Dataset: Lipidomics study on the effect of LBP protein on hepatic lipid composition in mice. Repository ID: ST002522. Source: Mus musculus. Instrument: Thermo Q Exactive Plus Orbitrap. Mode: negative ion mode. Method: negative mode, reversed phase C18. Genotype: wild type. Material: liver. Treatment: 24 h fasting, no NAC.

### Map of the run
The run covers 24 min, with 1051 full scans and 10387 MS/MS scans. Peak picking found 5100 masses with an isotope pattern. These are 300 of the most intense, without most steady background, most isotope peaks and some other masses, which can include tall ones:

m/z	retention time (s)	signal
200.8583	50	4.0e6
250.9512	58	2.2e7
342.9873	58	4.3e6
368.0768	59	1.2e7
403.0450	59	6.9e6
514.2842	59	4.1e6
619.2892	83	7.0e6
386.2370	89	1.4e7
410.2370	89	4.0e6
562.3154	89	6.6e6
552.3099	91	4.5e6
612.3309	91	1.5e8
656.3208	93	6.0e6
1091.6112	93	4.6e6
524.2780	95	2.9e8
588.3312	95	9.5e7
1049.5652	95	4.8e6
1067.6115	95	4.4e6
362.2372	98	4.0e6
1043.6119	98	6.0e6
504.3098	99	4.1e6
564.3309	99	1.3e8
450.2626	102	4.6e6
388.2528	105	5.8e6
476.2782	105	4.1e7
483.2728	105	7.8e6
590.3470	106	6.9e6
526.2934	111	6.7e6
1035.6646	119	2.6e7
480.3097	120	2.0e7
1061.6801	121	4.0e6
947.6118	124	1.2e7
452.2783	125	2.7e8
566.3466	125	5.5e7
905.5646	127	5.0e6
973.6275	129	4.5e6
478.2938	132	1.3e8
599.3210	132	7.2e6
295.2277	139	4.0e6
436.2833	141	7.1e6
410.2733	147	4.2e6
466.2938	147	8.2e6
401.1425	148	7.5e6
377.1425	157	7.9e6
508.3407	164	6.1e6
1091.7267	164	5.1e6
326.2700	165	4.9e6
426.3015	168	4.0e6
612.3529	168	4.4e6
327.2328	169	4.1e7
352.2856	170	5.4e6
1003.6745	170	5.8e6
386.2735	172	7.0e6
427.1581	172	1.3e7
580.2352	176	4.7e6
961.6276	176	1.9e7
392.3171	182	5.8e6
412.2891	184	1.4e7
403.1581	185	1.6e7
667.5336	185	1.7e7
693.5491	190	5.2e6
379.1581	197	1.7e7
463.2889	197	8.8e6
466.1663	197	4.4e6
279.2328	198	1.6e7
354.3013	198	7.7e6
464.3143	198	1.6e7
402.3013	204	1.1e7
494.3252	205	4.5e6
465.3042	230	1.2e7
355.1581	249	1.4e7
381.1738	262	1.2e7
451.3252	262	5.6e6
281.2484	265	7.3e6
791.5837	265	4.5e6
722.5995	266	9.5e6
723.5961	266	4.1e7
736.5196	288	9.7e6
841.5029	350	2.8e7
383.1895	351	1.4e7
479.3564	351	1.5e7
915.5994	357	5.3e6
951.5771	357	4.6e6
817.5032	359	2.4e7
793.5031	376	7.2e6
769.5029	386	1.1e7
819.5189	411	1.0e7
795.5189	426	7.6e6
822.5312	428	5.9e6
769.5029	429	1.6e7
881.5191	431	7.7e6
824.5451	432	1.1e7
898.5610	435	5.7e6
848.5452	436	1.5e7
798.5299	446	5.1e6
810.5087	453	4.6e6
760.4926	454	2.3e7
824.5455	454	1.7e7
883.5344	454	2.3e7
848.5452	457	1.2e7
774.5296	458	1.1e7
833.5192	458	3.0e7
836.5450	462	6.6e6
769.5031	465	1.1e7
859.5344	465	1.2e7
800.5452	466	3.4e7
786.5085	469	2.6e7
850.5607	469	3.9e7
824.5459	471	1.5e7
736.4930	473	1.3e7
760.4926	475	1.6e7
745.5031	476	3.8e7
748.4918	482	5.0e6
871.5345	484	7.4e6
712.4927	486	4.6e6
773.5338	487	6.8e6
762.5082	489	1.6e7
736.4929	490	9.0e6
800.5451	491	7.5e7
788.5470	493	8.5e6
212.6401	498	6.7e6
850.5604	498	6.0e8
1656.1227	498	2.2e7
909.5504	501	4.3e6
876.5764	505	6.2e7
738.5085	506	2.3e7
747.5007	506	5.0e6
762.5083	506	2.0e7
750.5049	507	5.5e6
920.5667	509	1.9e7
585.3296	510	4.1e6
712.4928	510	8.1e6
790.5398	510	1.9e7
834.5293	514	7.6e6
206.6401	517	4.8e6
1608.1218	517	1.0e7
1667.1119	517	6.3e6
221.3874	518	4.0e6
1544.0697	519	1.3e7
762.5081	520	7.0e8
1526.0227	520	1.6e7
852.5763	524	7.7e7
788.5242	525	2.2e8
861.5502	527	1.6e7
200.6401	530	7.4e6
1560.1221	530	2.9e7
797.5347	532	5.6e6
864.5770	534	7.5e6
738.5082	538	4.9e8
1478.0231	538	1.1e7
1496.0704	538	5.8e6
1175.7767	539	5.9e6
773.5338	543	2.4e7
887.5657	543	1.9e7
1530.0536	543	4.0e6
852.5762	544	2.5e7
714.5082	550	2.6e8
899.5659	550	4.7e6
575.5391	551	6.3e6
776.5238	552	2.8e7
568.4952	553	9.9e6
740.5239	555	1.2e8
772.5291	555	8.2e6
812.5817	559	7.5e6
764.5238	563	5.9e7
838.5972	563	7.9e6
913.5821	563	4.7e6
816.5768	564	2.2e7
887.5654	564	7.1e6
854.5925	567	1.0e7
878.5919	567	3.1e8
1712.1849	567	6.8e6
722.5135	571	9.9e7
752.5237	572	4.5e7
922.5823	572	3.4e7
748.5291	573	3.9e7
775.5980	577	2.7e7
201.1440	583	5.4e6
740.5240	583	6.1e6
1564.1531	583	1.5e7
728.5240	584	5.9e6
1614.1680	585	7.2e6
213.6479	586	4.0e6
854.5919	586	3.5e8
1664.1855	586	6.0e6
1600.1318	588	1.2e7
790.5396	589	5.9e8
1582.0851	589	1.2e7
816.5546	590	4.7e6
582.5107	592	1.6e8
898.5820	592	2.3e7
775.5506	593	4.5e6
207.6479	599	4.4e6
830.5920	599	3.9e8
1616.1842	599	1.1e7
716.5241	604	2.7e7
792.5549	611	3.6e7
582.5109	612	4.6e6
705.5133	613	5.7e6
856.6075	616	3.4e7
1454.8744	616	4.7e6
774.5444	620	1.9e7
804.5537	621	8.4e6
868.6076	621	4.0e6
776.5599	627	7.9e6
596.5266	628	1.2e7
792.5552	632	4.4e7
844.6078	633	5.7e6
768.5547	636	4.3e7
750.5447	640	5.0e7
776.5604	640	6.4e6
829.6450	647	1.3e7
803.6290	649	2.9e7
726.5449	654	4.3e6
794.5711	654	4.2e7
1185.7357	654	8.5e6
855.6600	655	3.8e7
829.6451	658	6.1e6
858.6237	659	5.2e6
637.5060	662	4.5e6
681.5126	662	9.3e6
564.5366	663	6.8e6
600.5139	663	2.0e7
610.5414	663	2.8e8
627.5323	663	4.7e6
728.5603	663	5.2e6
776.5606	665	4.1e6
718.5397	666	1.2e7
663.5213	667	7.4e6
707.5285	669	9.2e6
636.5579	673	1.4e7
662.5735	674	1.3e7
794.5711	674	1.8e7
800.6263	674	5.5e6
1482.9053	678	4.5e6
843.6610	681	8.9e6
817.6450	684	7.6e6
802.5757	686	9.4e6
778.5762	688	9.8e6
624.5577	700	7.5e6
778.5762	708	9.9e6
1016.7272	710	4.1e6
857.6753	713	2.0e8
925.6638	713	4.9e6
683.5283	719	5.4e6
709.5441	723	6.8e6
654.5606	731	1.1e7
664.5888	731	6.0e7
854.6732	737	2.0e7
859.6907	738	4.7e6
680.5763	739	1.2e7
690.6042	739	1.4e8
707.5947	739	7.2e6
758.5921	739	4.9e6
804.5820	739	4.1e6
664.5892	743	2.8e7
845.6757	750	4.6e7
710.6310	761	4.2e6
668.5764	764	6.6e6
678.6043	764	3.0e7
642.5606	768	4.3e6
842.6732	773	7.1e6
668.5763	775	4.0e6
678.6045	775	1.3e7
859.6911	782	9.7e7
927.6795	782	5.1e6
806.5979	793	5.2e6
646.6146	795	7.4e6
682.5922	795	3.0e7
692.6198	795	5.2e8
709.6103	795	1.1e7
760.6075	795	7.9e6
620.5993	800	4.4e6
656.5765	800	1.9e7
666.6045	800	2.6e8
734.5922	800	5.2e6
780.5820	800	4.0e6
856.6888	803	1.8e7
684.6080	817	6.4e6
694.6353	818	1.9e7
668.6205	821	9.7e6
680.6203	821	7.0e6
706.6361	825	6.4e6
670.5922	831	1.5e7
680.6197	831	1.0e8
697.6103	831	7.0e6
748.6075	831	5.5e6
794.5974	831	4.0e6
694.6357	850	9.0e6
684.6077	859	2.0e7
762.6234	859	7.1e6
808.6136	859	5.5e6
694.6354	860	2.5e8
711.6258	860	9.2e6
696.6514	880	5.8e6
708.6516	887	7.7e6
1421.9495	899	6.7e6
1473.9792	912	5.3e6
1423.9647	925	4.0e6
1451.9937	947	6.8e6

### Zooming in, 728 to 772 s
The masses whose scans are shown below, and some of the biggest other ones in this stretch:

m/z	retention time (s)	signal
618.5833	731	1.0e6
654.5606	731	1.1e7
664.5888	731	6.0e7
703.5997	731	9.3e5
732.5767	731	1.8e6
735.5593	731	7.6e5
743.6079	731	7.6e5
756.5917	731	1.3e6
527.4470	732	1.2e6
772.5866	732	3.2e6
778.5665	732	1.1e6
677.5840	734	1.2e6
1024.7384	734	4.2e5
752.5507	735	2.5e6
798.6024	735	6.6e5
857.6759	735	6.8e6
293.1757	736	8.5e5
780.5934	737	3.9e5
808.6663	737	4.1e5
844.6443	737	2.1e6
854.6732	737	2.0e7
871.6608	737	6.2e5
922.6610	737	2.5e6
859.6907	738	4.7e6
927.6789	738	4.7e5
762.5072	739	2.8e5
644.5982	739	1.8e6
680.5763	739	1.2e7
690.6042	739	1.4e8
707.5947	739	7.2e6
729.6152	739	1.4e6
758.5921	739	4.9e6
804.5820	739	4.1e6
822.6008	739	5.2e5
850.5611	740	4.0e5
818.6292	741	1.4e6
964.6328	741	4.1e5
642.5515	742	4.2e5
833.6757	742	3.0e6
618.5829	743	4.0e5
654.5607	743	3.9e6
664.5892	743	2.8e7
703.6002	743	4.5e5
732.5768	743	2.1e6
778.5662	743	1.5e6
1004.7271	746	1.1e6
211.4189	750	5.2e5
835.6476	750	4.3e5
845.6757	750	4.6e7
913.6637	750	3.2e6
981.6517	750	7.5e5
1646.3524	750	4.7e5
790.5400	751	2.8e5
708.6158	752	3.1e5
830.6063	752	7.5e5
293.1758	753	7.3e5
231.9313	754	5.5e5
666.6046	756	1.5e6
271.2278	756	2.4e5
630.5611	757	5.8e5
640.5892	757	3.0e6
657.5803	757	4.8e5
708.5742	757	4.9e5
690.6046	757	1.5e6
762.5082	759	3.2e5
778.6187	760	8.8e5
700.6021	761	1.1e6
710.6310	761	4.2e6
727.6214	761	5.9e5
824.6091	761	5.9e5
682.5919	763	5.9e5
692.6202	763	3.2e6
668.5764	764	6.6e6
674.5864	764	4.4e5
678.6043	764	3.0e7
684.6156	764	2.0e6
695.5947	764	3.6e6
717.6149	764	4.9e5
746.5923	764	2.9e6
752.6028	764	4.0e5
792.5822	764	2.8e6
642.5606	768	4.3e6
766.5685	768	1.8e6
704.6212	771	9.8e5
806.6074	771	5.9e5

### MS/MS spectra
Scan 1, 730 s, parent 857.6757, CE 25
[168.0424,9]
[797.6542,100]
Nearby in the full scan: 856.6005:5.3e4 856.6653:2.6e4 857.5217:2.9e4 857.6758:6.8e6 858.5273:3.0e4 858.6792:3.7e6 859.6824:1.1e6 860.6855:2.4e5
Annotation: [M+HCOO]- of SM 42:2;O2, C47H93N2O6P.
Annotated peaks:
  797.6542 C46H90N2O6P- loss of C2H4O2
  168.0424 C4H11NO4P-

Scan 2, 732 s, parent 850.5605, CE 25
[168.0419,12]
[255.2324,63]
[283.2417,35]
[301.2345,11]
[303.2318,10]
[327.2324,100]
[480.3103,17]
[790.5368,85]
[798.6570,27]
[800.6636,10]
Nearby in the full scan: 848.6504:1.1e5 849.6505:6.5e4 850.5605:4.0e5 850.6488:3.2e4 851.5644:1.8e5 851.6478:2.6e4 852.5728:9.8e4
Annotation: PC 16:0_22:6, C46H80NO8P, [M+HCOO]-; phosphatidylcholine by its class-specific fragments.
Annotated peaks:
  790.5368 C45H77NO8P- loss of C2H4O2
  327.2324 C22H31O2-
  303.2318 C20H31O2-
  255.2324 C16H31O2-
  168.0419 C8H8O4-•

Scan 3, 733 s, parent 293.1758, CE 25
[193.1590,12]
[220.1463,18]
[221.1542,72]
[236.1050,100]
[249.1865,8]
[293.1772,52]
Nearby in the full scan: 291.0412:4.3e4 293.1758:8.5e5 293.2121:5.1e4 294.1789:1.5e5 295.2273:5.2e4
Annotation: The ion is C17H25O4-.
Annotated peaks:
  293.1772 C17H25O4- precursor
  249.1865 C16H25O2- loss of CO2
  236.1050 C13H16O4-•
  221.1542 C14H21O2- loss of C3H4O2
  220.1463 C14H20O2-•
  193.1590 C13H21O-

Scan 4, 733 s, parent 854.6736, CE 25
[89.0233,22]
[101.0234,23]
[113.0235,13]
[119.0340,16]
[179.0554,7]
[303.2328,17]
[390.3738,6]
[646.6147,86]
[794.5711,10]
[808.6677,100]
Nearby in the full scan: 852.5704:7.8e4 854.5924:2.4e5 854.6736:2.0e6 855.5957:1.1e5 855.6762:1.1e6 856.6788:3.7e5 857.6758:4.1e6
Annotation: The ion is C49H92NO10-.
Annotated peaks:
  808.6677 C48H90NO8- loss of CH2O2
  646.6147 C42H80NO3-
  390.3738 C26H48NO-
  303.2328 C20H31O2-
  179.0554 C6H11O6-
  119.0340 C4H7O4-
  113.0235 C5H5O3-
  101.0234 C4H5O3-

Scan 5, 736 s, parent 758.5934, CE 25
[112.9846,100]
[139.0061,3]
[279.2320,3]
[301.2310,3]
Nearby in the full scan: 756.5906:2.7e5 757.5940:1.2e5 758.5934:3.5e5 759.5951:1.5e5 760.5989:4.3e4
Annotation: The ion is C44H81NNaO7-. This ion alone may not settle the call.
Annotated peaks:
  112.9846 C2H2NaO4-

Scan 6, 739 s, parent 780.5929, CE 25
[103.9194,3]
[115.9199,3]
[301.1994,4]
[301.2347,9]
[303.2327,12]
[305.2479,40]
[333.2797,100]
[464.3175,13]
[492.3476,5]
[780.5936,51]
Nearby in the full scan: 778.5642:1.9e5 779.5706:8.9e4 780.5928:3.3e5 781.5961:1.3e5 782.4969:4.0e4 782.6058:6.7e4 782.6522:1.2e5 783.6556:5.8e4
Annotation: Likely formula C45H84NO7P ([M-H]-, ion C45H83NO7P-). Likely class: Glycerophospholipids.
Annotated peaks:
  780.5936 C45H83NO7P- precursor
  333.2797 C22H37O2-
  305.2479 C20H33O2-
  303.2327 C20H31O2-

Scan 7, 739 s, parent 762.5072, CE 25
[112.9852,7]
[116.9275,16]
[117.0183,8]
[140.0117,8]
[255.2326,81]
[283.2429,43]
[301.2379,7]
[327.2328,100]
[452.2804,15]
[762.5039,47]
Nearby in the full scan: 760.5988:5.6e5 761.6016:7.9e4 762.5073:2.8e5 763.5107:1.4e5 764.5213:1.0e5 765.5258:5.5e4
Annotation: Fragments are those of a phosphatidylethanolamine. Mass fits PE 16:0_22:6, C43H74NO8P, as [M-H]-.
Annotated peaks:
  762.5039 C43H73NO8P- precursor
  452.2804 C28H38NO4-
  327.2328 C22H31O2-
  301.2379 C17H33O4-
  283.2429 C21H31-
  255.2326 C16H31O2-
  140.0117 C2H7NO4P-
  117.0183 C4H5O4-

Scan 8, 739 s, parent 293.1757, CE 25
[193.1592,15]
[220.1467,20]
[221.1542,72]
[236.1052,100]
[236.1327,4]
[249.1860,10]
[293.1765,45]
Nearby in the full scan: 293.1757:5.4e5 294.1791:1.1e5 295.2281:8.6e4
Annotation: The ion is C17H25O4-.
Annotated peaks:
  293.1765 C17H25O4- precursor
  249.1860 C16H25O2- loss of CO2
  236.1052 C13H16O4-•
  221.1542 C14H21O2- loss of C3H4O2
  220.1467 C14H20O2-•
  193.1592 C13H21O-

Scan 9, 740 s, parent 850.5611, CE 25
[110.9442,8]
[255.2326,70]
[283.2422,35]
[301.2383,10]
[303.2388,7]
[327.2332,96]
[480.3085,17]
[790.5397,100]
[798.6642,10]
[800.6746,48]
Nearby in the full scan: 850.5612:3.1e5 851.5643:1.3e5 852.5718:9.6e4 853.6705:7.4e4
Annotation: [M+HCOO]- of PC 16:0_22:6, C46H80NO8P (rule-based lipid annotation).
Annotated peaks:
  790.5397 C45H77NO8P- loss of C2H4O2
  480.3085 C23H47NO7P-
  327.2332 C22H31O2-
  301.2383 C17H33O4-
  283.2422 C21H31-
  255.2326 C16H31O2-

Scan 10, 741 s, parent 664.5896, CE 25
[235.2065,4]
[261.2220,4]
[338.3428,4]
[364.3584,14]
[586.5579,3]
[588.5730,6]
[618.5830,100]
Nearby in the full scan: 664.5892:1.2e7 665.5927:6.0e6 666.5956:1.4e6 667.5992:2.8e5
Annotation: The ion is C41H78NO5-. Likely class: Fatty Acyls.
Annotated peaks:
  618.5830 C40H76NO3- loss of CH2O2
  588.5730 C39H74NO2- loss of C2H4O3
  364.3584 C24H46NO-

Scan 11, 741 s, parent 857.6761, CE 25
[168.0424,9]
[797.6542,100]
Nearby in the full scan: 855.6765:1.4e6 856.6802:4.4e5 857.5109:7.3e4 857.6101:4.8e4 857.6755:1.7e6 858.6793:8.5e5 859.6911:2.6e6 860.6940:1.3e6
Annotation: [M+HCOO]- of SM 42:2;O2, C47H93N2O6P.
Annotated peaks:
  797.6542 C46H90N2O6P- loss of C2H4O2
  168.0424 C4H11NO4P-

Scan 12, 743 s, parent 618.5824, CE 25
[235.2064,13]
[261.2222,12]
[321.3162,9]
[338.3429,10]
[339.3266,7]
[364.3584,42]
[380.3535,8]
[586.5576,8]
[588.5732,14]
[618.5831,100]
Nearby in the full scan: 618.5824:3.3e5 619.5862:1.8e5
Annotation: Elutes with scan 10, and the two masses fit one molecule, C40H77NO3, as [M+HCOO]- there and [M-H]- here. The ion is then C40H76NO3-.
Annotated peaks:
  618.5831 C40H76NO3- precursor
  588.5732 C39H74NO2- loss of CH2O
  586.5576 C39H72NO2- loss of CH4O
  380.3535 C24H46NO2-
  364.3584 C24H46NO-
  339.3266 C22H43O2-
  338.3429 C22H44NO-
  321.3162 C22H41O-
  261.2222 C18H29O-
  235.2064 C16H27O-

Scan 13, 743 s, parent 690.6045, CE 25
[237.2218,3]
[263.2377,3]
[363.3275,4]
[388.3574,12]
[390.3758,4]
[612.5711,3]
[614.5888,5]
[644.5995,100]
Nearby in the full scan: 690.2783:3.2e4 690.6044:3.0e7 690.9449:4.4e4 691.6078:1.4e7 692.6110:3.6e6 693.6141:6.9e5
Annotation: The ion is C43H80NO5-.
Annotated peaks:
  644.5995 C42H78NO3- loss of CH2O2
  614.5888 C41H76NO2- loss of C2H4O3
  388.3574 C26H46NO-

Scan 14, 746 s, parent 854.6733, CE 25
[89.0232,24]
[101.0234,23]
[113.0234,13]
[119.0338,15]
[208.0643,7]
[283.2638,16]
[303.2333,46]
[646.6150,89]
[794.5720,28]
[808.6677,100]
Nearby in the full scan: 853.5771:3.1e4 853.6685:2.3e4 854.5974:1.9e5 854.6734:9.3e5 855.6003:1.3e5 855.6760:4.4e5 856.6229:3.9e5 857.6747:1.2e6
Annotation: The ion is C49H92NO10-.
Annotated peaks:
  808.6677 C48H90NO8- loss of CH2O2
  646.6150 C42H80NO3-
  303.2333 C20H31O2-
  283.2638 C18H35O2-
  113.0234 C5H5O3-
  101.0234 C4H5O3-

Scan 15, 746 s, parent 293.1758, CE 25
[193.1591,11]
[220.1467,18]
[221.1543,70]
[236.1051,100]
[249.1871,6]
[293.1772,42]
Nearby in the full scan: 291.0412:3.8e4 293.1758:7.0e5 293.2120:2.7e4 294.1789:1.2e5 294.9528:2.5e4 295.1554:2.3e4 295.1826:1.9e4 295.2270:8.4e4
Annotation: The ion is C17H25O4-.
Annotated peaks:
  293.1772 C17H25O4- precursor
  236.1051 C13H16O4-•
  221.1543 C14H21O2- loss of C3H4O2
  220.1467 C14H20O2-•
  193.1591 C13H21O-

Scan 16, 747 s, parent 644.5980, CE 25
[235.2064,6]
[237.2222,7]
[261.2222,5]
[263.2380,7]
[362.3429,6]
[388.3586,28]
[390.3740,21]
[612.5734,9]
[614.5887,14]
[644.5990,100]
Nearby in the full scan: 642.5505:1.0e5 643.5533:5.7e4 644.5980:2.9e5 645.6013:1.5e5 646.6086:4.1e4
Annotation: Comes out with scan 13, and the two masses fit one molecule, C42H79NO3, as [M+HCOO]- there and [M-H]- here. That would make the ion C42H78NO3-.
Annotated peaks:
  644.5990 C42H78NO3- precursor
  614.5887 C41H76NO2- loss of CH2O
  612.5734 C41H74NO2- loss of CH4O
  390.3740 C26H48NO-
  388.3586 C26H46NO-
  362.3429 C24H44NO-
  263.2380 C18H31O-
  261.2222 C18H29O-
  237.2222 C16H29O-
  235.2064 C16H27O-

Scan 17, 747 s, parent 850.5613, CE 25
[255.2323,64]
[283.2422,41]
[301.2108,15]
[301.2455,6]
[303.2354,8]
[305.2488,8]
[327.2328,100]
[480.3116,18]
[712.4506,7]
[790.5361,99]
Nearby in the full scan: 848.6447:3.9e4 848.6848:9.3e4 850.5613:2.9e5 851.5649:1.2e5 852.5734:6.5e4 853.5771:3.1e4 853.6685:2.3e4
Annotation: The fragments point to phosphatidylcholine: PC 16:0_22:6, C46H80NO8P, [M+HCOO]-.
Annotated peaks:
  480.3116 C30H42NO4-
  327.2328 C22H31O2-
  305.2488 C20H33O2-
  283.2422 C21H31-
  255.2323 C16H31O2-

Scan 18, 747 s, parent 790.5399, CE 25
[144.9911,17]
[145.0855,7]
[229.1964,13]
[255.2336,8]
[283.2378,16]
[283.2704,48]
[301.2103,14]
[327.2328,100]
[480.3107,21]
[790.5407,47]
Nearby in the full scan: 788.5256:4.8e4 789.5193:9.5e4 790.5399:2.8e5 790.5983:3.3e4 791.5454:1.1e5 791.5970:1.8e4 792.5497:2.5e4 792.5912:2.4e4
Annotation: Likely formula C45H78NO8P ([M-H]-, ion C45H77NO8P-). Likely class: Glycerophospholipids.
Annotated peaks:
  790.5407 C45H77NO8P- precursor
  480.3107 C30H42NO4-
  327.2328 C22H31O2-
  255.2336 C16H31O2-
  229.1964 C17H25-
  144.9911 CH6O6P-

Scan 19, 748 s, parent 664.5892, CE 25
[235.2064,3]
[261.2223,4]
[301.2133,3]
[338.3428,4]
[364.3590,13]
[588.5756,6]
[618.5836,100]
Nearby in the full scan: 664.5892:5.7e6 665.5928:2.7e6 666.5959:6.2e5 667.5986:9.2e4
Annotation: The ion is C41H78NO5-. Likely class: Fatty Acyls.
Annotated peaks:
  618.5836 C40H76NO3- loss of CH2O2
  364.3590 C24H46NO-

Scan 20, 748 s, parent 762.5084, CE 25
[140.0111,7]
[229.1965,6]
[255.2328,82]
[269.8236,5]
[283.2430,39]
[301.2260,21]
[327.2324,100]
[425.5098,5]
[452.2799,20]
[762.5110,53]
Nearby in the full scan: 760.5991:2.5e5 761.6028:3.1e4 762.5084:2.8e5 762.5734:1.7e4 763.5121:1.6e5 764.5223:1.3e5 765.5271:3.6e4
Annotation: PE 16:0_22:6, C43H74NO8P, [M-H]-; phosphatidylethanolamine by its class-specific fragments.
Annotated peaks:
  762.5110 C43H73NO8P- precursor
  452.2799 C28H38NO4-
  327.2324 C22H31O2-
  283.2430 C21H31-
  255.2328 C16H31O2-
  229.1965 C17H25-
  140.0111 C2H7NO4P-

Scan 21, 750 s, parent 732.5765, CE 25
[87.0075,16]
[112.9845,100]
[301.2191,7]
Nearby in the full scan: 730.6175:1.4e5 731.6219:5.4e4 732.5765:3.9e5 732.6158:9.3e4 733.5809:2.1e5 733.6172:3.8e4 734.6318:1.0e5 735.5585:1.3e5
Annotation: Comes out with scan 10, and the two masses fit one molecule, C40H77NO3, as [M+HCOO]- there and [M+HCOO+HCOONa]- here. That would make the ion C42H79NNaO7-.
Annotated peaks:
  112.9845 C2H2NaO4-

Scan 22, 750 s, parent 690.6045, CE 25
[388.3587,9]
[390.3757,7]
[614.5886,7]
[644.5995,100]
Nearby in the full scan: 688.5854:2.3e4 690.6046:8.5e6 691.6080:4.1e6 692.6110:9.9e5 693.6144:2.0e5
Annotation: The ion is C43H80NO5-.
Annotated peaks:
  644.5995 C42H78NO3- loss of CH2O2
  614.5886 C41H76NO2- loss of C2H4O3
  388.3587 C26H46NO-

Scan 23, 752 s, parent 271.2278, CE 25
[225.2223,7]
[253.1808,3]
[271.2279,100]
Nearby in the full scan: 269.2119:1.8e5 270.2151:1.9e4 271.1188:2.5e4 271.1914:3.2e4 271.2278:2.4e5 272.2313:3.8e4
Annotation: The ion is C16H31O3-. Likely class: Fatty Acyls.
Annotated peaks:
  271.2279 C16H31O3- precursor
  225.2223 C15H29O- loss of CH2O2

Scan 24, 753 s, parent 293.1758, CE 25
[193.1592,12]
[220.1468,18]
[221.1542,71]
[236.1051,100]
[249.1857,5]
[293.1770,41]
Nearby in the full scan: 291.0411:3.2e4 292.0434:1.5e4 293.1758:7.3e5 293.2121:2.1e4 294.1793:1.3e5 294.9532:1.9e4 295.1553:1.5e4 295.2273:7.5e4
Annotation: The ion is C17H25O4-.
Annotated peaks:
  293.1770 C17H25O4- precursor
  249.1857 C16H25O2- loss of CO2
  236.1051 C13H16O4-•
  221.1542 C14H21O2- loss of C3H4O2
  220.1468 C14H20O2-•
  193.1592 C13H21O-

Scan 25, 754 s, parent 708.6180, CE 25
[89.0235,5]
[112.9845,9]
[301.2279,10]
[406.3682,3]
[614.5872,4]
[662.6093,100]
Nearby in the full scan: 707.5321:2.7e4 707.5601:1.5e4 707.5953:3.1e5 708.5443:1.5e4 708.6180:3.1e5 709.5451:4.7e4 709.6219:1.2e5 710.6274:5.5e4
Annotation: The ion is C43H82NO6-. Likely class: Sphingolipids.
Annotated peaks:
  662.6093 C42H80NO4- loss of CH2O2
  89.0235 C3H5O3-

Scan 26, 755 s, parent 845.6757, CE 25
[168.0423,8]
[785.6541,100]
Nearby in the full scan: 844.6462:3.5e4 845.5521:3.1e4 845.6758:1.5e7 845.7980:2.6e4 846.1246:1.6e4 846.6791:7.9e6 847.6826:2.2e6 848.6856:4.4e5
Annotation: Likely formula C46H93N2O6P ([M+HCOO]-, ion C47H94N2O8P-). Likely class: Sphingolipids.
Annotated peaks:
  785.6541 C45H90N2O6P- loss of C2H4O2
  168.0423 C4H11NO4P-

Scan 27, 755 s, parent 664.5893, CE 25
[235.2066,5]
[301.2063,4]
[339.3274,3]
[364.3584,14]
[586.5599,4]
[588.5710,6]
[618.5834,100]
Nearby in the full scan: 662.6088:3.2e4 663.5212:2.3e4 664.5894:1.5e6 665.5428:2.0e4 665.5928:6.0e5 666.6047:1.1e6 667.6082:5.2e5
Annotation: The ion is C41H78NO5-. Likely class: Fatty Acyls.
Annotated peaks:
  618.5834 C40H76NO3- loss of CH2O2
  588.5710 C39H74NO2- loss of C2H4O3
  364.3584 C24H46NO-
  235.2066 C16H27O-

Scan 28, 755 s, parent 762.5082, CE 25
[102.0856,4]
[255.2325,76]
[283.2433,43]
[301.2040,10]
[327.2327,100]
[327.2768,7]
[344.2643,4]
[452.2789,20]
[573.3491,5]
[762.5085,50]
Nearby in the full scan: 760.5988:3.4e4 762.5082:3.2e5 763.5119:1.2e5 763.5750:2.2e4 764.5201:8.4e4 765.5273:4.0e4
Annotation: Lipid: PE 16:0_22:6 (C43H74NO8P, [M-H]-).
Annotated peaks:
  762.5085 C43H73NO8P- precursor
  327.2327 C22H31O2-
  283.2433 C21H31-
  255.2325 C16H31O2-

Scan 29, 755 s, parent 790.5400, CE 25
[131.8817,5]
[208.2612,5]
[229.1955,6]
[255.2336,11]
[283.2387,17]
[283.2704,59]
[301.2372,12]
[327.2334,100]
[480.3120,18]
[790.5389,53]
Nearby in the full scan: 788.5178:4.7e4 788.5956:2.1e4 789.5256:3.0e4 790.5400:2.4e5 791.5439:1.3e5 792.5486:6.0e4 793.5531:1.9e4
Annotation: Likely formula C45H78NO8P ([M-H]-, ion C45H77NO8P-). Likely class: Glycerophospholipids.
Annotated peaks:
  790.5389 C45H77NO8P- precursor
  480.3120 C30H42NO4-
  327.2334 C22H31O2-
  255.2336 C16H31O2-
  229.1955 C17H25-

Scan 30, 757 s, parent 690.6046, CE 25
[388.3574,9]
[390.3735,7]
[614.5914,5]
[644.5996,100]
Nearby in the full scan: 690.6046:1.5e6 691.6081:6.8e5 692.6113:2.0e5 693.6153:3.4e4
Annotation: The ion is C43H80NO5-.
Annotated peaks:
  644.5996 C42H78NO3- loss of CH2O2
  390.3735 C26H48NO-
  388.3574 C26H46NO-

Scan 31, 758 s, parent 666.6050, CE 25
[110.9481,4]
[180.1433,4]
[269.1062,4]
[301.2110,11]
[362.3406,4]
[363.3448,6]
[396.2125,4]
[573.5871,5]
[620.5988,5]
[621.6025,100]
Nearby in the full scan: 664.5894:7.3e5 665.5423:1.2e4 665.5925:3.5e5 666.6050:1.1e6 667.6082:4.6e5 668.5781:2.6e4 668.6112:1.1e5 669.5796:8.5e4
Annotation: Tentative composition C41H80NO5-.

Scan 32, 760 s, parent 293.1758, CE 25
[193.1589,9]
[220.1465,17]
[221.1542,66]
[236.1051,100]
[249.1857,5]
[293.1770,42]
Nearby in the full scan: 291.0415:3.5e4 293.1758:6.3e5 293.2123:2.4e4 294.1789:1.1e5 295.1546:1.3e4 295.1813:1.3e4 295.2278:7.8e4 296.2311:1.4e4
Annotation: The ion is C17H25O4-.
Annotated peaks:
  293.1770 C17H25O4- precursor
  249.1857 C16H25O2- loss of CO2
  236.1051 C13H16O4-•
  221.1542 C14H21O2- loss of C3H4O2
  220.1465 C14H20O2-•
  193.1589 C13H21O-

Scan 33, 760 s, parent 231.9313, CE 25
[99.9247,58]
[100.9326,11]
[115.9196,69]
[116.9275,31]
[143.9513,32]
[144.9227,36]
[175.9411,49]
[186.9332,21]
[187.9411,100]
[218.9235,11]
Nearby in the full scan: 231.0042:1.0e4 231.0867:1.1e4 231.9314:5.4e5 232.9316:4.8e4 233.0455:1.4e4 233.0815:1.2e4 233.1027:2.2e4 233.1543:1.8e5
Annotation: Likely inorganic or metal-containing ion.

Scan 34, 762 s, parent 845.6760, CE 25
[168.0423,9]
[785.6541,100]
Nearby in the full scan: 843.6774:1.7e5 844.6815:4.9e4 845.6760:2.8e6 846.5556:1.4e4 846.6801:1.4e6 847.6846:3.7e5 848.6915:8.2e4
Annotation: Likely formula C46H93N2O6P ([M+HCOO]-, ion C47H94N2O8P-). Likely class: Sphingolipids.
Annotated peaks:
  785.6541 C45H90N2O6P- loss of C2H4O2
  168.0423 C4H11NO4P-

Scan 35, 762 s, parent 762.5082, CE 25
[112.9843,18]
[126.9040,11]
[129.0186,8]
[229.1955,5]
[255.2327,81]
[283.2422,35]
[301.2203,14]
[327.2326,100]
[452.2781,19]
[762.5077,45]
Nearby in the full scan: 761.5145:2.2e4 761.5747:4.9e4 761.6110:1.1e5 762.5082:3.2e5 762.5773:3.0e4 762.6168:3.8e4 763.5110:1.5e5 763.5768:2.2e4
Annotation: phosphatidylethanolamine; PE 16:0_22:6; C43H74NO8P; [M-H]-.
Annotated peaks:
  762.5077 C43H73NO8P- precursor
  452.2781 C21H43NO7P-
  327.2326 C22H31O2-
  283.2422 C21H31-
  255.2327 C16H31O2-
  229.1955 C17H25-
  129.0186 C5H5O4-

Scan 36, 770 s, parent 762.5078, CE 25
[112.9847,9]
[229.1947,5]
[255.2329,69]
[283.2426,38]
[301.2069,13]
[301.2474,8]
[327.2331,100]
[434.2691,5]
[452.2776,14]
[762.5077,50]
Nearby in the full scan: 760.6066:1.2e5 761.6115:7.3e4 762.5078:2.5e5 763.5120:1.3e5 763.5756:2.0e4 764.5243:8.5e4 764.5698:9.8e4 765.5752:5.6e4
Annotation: Lipid: PE 16:0_22:6 (C43H74NO8P, [M-H]-).
Annotated peaks:
  762.5077 C43H73NO8P- precursor
  452.2776 C21H43NO7P-
  327.2331 C22H31O2-
  283.2426 C21H31-
  255.2329 C16H31O2-

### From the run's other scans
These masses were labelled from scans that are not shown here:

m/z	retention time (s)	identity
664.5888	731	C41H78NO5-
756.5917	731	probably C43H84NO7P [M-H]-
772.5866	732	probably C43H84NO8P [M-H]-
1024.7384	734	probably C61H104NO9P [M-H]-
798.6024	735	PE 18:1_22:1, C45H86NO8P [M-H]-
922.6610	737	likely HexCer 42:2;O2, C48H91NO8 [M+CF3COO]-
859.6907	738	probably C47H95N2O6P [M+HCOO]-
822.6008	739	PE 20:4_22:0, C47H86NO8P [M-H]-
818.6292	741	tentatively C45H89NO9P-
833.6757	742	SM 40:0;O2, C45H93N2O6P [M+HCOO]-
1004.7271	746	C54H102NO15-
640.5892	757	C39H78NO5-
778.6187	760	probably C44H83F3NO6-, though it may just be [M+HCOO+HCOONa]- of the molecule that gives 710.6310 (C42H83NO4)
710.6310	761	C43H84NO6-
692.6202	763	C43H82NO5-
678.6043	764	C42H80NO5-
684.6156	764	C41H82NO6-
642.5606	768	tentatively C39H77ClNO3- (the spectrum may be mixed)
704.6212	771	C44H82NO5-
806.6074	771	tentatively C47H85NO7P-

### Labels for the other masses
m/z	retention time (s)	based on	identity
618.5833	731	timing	probably [M-H]- of the molecule that gives 664.5888 (C40H77NO3)
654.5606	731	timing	probably [M+Cl]- of the molecule that gives 664.5888 (C40H77NO3)
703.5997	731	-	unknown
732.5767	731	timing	probably [M+HCOO+HCOONa]- of the molecule that gives 664.5888 (C40H77NO3)
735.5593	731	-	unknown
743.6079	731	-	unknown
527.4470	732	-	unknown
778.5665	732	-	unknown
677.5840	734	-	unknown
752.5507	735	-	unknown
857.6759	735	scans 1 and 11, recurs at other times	SM 42:2;O2, C47H93N2O6P [M+HCOO]- (perhaps background, or a peak's tail)
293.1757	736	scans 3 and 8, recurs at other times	C17H25O4- (perhaps background, or a peak's tail)
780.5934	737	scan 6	probably C45H84NO7P [M-H]-
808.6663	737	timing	probably [M-H]- of the molecule that gives 922.6610 (likely HexCer 42:2;O2)
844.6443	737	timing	probably [M+Cl]- of the molecule that gives 922.6610 (likely HexCer 42:2;O2)
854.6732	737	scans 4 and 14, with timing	probably [M+HCOO]- of the molecule that gives 922.6610 (likely HexCer 42:2;O2)
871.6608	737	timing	probably [M+NO3]- of the molecule that gives 922.6610 (likely HexCer 42:2;O2)
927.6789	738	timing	probably [M+HCOO+HCOONa]- of the molecule that gives 859.6907 (C47H95N2O6P)
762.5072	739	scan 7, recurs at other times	PE 16:0_22:6, C43H74NO8P [M-H]- (perhaps background, or a peak's tail)
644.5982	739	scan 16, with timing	probably [M-H]- of the molecule that gives 690.6042 (C42H79NO3)
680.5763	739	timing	probably [M+Cl]- of the molecule that gives 690.6042 (C42H79NO3)
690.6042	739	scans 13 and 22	C43H80NO5-, which with 644.5982, 680.5763, 707.5947 and 758.5921 fits [M+HCOO]- of C42H79NO3
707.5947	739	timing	probably [M+NO3]- of the molecule that gives 690.6042 (C42H79NO3)
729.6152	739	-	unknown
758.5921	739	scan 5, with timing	probably [M+HCOO+HCOONa]- of the molecule that gives 690.6042 (C42H79NO3)
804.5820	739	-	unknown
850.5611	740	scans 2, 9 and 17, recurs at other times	PC 16:0_22:6, C46H80NO8P [M+HCOO]- (perhaps background, or a peak's tail)
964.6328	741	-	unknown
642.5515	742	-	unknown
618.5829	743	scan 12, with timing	probably [M-H]- of the molecule that gives 664.5892 (C40H77NO3)
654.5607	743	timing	probably [M+Cl]- of the molecule that gives 664.5892 (C40H77NO3)
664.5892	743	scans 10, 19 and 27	C41H78NO5-, which with 618.5829, 654.5607 and 732.5768 fits [M+HCOO]- of C40H77NO3
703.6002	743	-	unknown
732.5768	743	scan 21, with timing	probably [M+HCOO+HCOONa]- of the molecule that gives 664.5892 (C40H77NO3)
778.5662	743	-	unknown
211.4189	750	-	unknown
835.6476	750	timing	probably [M+Cl]- of the molecule that gives 845.6757 (C46H93N2O6P)
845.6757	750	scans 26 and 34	probably C46H93N2O6P [M+HCOO]-
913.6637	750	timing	probably [M+HCOO+HCOONa]- of the molecule that gives 845.6757 (C46H93N2O6P)
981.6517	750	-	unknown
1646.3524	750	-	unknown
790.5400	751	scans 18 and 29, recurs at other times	probably C45H78NO8P [M-H]- (perhaps background, or a peak's tail)
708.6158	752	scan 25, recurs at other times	C43H82NO6- (perhaps background, or a peak's tail)
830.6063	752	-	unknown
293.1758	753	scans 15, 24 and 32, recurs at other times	C17H25O4- (perhaps background, or a peak's tail)
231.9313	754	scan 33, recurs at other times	probably an inorganic or metal-containing ion (perhaps background, or a peak's tail)
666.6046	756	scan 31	tentatively C41H80NO5-
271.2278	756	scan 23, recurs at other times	C16H31O3- (perhaps background, or a peak's tail)
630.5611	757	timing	probably [M+Cl]- of the molecule that gives 640.5892 (C38H77NO3)
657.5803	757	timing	probably [M+NO3]- of the molecule that gives 640.5892 (C38H77NO3)
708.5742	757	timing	probably [M+HCOO+HCOONa]- of the molecule that gives 640.5892 (C38H77NO3)
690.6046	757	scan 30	C43H80NO5-
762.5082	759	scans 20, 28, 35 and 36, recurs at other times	PE 16:0_22:6, C43H74NO8P [M-H]- (perhaps background, or a peak's tail)
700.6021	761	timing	probably [M+Cl]- of the molecule that gives 710.6310 (C42H83NO4)
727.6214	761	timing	probably [M+NO3]- of the molecule that gives 710.6310 (C42H83NO4)
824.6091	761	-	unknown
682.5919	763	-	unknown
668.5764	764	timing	probably [M+Cl]- of the molecule that gives 678.6043 (C41H79NO3)
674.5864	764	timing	probably [M+Cl]- of the molecule that gives 684.6156 (C40H81NO4)
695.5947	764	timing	probably [M+NO3]- of the molecule that gives 678.6043 (C41H79NO3)
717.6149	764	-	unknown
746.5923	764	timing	probably [M+HCOO+HCOONa]- of the molecule that gives 678.6043 (C41H79NO3)
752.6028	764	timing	probably [M+HCOO+HCOONa]- of the molecule that gives 684.6156 (C40H81NO4)
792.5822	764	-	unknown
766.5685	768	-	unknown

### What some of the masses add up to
- At 731 s, 4 masses probably come from one molecule, C40H77NO3: 664.5888 [M+HCOO]-, 618.5833 [M-H]-, 654.5606 [M+Cl]- and 732.5767 [M+HCOO+HCOONa]-.
- At 737 s, 5 masses probably come from one molecule, likely HexCer 42:2;O2 (C48H91NO8): 922.6610 [M+CF3COO]-, 808.6663 [M-H]-, 854.6732 [M+HCOO]-, 844.6443 [M+Cl]- and 871.6608 [M+NO3]-.
- At 738 s, 2 masses probably come from one molecule, C47H95N2O6P: 859.6907 [M+HCOO]- and 927.6789 [M+HCOO+HCOONa]-.
- At 739 s, 5 masses probably come from one molecule, C42H79NO3: 690.6042 [M+HCOO]-, 644.5982 [M-H]-, 680.5763 [M+Cl]-, 707.5947 [M+NO3]- and 758.5921 [M+HCOO+HCOONa]-.
- At 743 s, 4 masses probably come from one molecule, C40H77NO3: 664.5892 [M+HCOO]-, 618.5829 [M-H]-, 654.5607 [M+Cl]- and 732.5768 [M+HCOO+HCOONa]-.
- At 750 s, 3 masses probably come from one molecule, C46H93N2O6P: 845.6757 [M+HCOO]-, 835.6476 [M+Cl]- and 913.6637 [M+HCOO+HCOONa]-.
- At 757 s, 4 masses probably come from one molecule, C38H77NO3: 640.5892 [M+HCOO]-, 630.5611 [M+Cl]-, 657.5803 [M+NO3]- and 708.5742 [M+HCOO+HCOONa]-.
- At 761 s, 3 masses probably come from one molecule, C42H83NO4: 710.6310 [M+HCOO]-, 700.6021 [M+Cl]- and 727.6214 [M+NO3]-.
- At 764 s, 4 masses probably come from one molecule, C41H79NO3: 678.6043 [M+HCOO]-, 668.5764 [M+Cl]-, 695.5947 [M+NO3]- and 746.5923 [M+HCOO+HCOONa]-.
- At 764 s, 3 masses probably come from one molecule, C40H81NO4: 684.6156 [M+HCOO]-, 674.5864 [M+Cl]- and 752.6028 [M+HCOO+HCOONa]-.